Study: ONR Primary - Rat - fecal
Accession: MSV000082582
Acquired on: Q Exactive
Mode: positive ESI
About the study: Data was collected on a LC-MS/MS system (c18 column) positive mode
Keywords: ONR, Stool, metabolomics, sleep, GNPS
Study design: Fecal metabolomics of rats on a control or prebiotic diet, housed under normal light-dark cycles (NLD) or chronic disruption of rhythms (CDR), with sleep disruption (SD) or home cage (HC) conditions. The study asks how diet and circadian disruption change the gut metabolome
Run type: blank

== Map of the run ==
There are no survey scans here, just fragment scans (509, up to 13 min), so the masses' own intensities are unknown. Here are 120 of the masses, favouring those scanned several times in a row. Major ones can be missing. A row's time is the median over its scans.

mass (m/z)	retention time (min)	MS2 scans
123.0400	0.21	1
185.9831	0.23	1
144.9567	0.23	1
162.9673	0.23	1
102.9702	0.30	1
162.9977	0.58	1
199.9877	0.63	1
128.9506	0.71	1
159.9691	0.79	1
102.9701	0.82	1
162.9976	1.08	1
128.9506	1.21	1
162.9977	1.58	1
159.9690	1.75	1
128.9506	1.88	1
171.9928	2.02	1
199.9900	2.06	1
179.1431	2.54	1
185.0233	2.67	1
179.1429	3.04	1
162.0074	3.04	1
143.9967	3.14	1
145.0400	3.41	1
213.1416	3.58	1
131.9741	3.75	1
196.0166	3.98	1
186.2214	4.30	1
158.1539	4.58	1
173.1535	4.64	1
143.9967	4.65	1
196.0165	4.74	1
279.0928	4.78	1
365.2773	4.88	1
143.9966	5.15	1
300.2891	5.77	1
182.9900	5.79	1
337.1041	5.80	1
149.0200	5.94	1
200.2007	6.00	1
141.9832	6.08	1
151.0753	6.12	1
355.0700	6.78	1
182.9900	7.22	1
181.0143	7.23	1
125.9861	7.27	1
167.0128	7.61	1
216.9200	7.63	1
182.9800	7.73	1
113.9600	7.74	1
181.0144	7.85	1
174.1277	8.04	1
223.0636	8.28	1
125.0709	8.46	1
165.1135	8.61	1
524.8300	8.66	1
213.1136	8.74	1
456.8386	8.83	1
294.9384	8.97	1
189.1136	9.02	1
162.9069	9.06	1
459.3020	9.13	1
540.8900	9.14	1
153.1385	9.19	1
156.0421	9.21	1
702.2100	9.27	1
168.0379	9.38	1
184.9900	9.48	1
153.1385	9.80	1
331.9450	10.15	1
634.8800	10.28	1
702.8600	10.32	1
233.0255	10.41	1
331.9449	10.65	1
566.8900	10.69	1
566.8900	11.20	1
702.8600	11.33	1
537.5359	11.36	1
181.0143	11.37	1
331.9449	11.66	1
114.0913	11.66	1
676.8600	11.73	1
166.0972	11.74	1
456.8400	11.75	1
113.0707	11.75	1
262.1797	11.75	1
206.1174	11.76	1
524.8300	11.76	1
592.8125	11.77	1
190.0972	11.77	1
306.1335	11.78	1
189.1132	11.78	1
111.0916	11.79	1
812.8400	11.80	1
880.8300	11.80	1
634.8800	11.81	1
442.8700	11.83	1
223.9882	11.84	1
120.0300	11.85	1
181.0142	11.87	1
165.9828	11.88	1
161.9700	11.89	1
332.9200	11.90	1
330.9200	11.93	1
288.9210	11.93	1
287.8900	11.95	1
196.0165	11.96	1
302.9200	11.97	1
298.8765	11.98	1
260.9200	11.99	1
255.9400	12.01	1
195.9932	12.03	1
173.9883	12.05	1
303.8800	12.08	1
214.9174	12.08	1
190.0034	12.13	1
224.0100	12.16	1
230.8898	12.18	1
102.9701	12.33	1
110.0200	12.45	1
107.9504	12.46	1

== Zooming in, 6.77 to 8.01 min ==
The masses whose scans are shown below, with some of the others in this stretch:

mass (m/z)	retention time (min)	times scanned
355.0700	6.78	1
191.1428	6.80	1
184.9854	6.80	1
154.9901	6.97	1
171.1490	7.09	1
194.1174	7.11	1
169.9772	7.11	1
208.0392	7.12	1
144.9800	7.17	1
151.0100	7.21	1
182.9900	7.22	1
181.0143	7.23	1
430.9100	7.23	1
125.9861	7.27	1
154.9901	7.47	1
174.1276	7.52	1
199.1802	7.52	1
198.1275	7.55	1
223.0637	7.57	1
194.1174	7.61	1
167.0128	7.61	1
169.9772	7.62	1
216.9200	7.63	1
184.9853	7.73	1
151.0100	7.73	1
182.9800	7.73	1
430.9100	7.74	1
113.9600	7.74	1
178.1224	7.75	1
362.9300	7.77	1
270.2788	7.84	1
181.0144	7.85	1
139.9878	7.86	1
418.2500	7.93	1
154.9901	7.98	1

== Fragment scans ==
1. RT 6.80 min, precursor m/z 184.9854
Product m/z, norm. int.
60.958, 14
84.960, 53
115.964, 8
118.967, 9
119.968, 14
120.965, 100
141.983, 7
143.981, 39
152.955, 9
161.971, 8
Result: Reads as inorganic or metal-containing ion. Confidence 0.80.

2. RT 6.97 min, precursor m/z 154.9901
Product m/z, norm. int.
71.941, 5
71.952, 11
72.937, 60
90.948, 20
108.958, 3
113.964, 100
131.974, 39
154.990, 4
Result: Reads as inorganic or metal-containing ion. Confidence 0.80.

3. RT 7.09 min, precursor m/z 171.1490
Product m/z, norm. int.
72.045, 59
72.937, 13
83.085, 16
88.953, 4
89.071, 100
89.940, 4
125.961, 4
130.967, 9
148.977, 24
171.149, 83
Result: Tentatively 3-Cyclohexyl-1,1-dimethylurea, CN(C)C(=O)NC1CCCCC1 (C9H18N2O, [M+H]+). Confidence 0.58.
Chance of each structure for C9H18N2O [M+H]+: 3-Cyclohexyl-1,1-dimethylurea, CN(C)C(=O)NC1CCCCC1 (0.58); something else (0.42)
Fragment ions: 171.149 = C9H19N2O+ (precursor); 89.071 = C3H9N2O+ (loss of C6H10); 83.085 = C6H11+ (loss of C3H8N2O); 72.045 = C3H6NO+ (loss of C6H13N)

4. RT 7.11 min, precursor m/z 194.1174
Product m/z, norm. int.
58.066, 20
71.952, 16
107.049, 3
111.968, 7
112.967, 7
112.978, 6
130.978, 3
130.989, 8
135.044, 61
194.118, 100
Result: Ion C11H16NO2+, likely [M]+ of C11H16NO2; structure open. Confidence 0.81.
Chance of each structure for C11H16NO2 [M]+: (4-carboxyphenyl)methyl-trimethylazanium, C[N+](C)(C)Cc1ccc(C(=O)O)cc1 (0.48); (3-carboxyphenyl)methyl-trimethylazanium, C[N+](C)(C)Cc1cccc(C(=O)O)c1 (0.03); something else (0.49)
Fragment ions: 194.118 = C11H16NO2+ (precursor); 135.044 = C8H7O2+ (loss of C3H9N); 107.049 = C7H7O+ (loss of C4H9NO); 58.066 = C3H8N+

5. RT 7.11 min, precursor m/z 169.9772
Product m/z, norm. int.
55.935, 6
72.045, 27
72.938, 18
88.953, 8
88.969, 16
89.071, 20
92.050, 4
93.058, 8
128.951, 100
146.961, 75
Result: Reads as inorganic or metal-containing ion. Confidence 0.80.

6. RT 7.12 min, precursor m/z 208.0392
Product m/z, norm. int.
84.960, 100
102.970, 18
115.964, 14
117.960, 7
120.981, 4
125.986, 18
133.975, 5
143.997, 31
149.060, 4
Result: Likely calcium adduct ion: CaC7H10N3O2+. Confidence 0.80.

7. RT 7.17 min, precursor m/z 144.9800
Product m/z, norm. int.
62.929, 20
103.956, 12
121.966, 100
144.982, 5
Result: Reads as inorganic or metal-containing ion. This scan alone may not settle the call. Confidence 0.78.

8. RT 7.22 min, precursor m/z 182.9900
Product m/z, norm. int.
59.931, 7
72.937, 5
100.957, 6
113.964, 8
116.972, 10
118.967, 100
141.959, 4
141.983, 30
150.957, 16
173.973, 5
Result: Reads as inorganic or metal-containing ion. Confidence 0.80.

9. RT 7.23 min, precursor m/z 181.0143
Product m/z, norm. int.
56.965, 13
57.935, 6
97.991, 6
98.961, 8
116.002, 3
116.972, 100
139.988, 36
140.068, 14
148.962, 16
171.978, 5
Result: Reads as inorganic or metal-containing ion. Confidence 0.80.

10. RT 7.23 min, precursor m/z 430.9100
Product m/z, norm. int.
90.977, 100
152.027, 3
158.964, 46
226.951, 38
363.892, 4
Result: Reads as salt cluster ion. Confidence 0.80.

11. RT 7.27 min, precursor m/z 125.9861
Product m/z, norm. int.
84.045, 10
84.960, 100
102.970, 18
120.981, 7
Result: Likely calcium adduct ion: CaC3H4NO2+. Confidence 0.65.

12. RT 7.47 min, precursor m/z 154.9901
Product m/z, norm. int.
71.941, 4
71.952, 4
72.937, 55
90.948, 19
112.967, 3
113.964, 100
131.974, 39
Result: Reads as inorganic or metal-containing ion. Confidence 0.80.

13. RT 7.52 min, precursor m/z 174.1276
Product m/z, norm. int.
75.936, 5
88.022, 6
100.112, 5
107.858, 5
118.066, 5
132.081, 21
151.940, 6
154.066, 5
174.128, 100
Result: Ion C12H16N+, likely [M+H]+ of C12H15N; structure open.

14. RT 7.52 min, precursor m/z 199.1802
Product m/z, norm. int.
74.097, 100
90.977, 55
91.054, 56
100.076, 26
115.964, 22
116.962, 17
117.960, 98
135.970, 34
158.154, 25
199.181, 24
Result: Tentative composition C11H23N2O+. This scan alone may not settle the call.

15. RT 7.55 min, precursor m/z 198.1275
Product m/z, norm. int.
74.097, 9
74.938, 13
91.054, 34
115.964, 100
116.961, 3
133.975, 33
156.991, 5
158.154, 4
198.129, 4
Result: Composition C14H16N+; not identified further. Much of the strong signal is not assigned to this ion.

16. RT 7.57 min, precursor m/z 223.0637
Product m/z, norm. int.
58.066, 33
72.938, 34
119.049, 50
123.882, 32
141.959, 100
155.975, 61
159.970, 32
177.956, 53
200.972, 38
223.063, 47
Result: Reads as inorganic or metal-containing ion. This scan alone may not settle the call. Confidence 0.78.

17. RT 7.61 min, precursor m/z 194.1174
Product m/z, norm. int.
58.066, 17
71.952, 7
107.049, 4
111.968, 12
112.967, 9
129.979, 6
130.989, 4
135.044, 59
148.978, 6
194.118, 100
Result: Ion C11H16NO2+, likely [M]+ of C11H16NO2; structure open. Confidence 0.75.
Chance of each structure for C11H16NO2 [M]+: (4-carboxyphenyl)methyl-trimethylazanium, C[N+](C)(C)Cc1ccc(C(=O)O)cc1 (0.53); something else (0.47)
Fragment ions: 194.118 = C11H16NO2+ (precursor); 135.044 = C8H7O2+ (loss of C3H9N); 107.049 = C7H7O+ (loss of C4H9NO); 58.066 = C3H8N+

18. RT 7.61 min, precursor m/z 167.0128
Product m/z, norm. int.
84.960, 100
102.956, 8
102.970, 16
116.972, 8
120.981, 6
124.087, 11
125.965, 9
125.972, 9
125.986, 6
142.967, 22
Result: Reads as inorganic or metal-containing ion. Confidence 0.80.

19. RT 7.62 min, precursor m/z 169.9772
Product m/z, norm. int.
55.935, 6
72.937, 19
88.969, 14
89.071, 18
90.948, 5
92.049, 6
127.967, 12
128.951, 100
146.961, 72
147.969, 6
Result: Reads as inorganic or metal-containing ion. Confidence 0.80.

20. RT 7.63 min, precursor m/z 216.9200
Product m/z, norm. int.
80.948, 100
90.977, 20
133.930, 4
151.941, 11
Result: Reads as inorganic or metal-containing ion. Confidence 0.80.

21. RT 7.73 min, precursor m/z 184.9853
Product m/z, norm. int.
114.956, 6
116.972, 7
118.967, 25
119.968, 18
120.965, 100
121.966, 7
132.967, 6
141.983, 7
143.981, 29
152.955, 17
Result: Reads as inorganic or metal-containing ion. Confidence 0.80.

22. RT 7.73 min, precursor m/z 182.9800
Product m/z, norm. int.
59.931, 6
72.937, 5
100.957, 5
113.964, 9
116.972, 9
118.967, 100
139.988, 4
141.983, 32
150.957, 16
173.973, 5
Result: Reads as inorganic or metal-containing ion. Confidence 0.80.

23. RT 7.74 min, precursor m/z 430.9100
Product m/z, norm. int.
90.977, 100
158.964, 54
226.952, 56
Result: Reads as salt cluster ion. Confidence 0.80.

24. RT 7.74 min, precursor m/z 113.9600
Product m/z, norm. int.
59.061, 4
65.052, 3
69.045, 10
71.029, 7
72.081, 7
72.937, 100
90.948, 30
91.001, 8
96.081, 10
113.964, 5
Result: Reads as inorganic or metal-containing ion. Confidence 0.80.

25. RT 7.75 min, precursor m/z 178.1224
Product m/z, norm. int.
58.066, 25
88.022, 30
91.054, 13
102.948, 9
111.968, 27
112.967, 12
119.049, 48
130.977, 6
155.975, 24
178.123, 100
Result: Composition C11H16NO+; not identified further. This scan alone may not settle the call.

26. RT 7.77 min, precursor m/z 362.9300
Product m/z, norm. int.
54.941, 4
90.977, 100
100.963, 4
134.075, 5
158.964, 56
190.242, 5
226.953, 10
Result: Reads as salt cluster ion. Confidence 0.97.

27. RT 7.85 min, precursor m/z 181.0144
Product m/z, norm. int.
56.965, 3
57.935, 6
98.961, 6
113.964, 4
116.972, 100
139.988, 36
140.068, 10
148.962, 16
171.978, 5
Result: Reads as inorganic or metal-containing ion. Confidence 0.80.

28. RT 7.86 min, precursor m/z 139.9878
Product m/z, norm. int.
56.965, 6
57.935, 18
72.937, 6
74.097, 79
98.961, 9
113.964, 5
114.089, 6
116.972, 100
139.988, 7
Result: Reads as inorganic or metal-containing ion. This scan alone may not settle the call. Confidence 0.78.

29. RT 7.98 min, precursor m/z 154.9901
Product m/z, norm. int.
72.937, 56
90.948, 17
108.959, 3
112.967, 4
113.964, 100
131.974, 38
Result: Reads as inorganic or metal-containing ion. Confidence 0.80.

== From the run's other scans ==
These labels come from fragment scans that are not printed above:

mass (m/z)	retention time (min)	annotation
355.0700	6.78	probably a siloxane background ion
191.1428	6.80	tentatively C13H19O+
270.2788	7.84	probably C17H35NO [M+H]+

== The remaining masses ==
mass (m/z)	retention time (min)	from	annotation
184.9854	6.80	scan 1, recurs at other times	probably an inorganic or metal-containing ion (perhaps background, or a peak's tail)
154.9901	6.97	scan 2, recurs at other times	probably an inorganic or metal-containing ion (perhaps background, or a peak's tail)
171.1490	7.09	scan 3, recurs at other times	tentatively 3-Cyclohexyl-1,1-dimethylurea, C9H18N2O [M+H]+ (perhaps background, or a peak's tail)
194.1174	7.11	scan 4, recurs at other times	probably C11H16NO2 [M]+ (perhaps background, or a peak's tail)
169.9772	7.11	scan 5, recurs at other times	probably an inorganic or metal-containing ion (perhaps background, or a peak's tail)
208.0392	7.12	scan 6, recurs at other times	probably a calcium adduct ion (perhaps background, or a peak's tail)
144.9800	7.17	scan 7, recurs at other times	probably an inorganic or metal-containing ion (perhaps background, or a peak's tail)
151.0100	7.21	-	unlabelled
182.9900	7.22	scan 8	probably an inorganic or metal-containing ion
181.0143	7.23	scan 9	probably an inorganic or metal-containing ion
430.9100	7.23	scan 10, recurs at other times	probably a salt cluster ion (perhaps background, or a peak's tail)
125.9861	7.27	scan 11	probably a calcium adduct ion
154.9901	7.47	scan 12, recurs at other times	probably an inorganic or metal-containing ion (perhaps background, or a peak's tail)
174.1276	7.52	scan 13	probably C12H15N [M+H]+
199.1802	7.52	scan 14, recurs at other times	tentatively C11H23N2O+ (perhaps background, or a peak's tail)
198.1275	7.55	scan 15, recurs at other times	probably C14H16N+ (the spectrum may be mixed) (perhaps background, or a peak's tail)
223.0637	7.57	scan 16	probably an inorganic or metal-containing ion
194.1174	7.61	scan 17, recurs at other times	probably C11H16NO2 [M]+ (perhaps background, or a peak's tail)
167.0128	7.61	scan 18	probably an inorganic or metal-containing ion
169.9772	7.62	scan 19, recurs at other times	probably an inorganic or metal-containing ion (perhaps background, or a peak's tail)
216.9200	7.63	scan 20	probably an inorganic or metal-containing ion
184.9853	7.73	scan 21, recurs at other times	probably an inorganic or metal-containing ion (perhaps background, or a peak's tail)
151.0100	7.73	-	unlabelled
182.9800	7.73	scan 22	probably an inorganic or metal-containing ion
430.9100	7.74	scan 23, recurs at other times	probably a salt cluster ion (perhaps background, or a peak's tail)
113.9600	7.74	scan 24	probably an inorganic or metal-containing ion
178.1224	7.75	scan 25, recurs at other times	probably C11H16NO+ (perhaps background, or a peak's tail)
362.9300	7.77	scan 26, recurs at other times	probably a salt cluster ion (perhaps background, or a peak's tail)
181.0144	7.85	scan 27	probably an inorganic or metal-containing ion
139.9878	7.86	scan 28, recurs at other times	probably an inorganic or metal-containing ion (perhaps background, or a peak's tail)
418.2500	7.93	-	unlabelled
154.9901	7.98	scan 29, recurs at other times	probably an inorganic or metal-containing ion (perhaps background, or a peak's tail)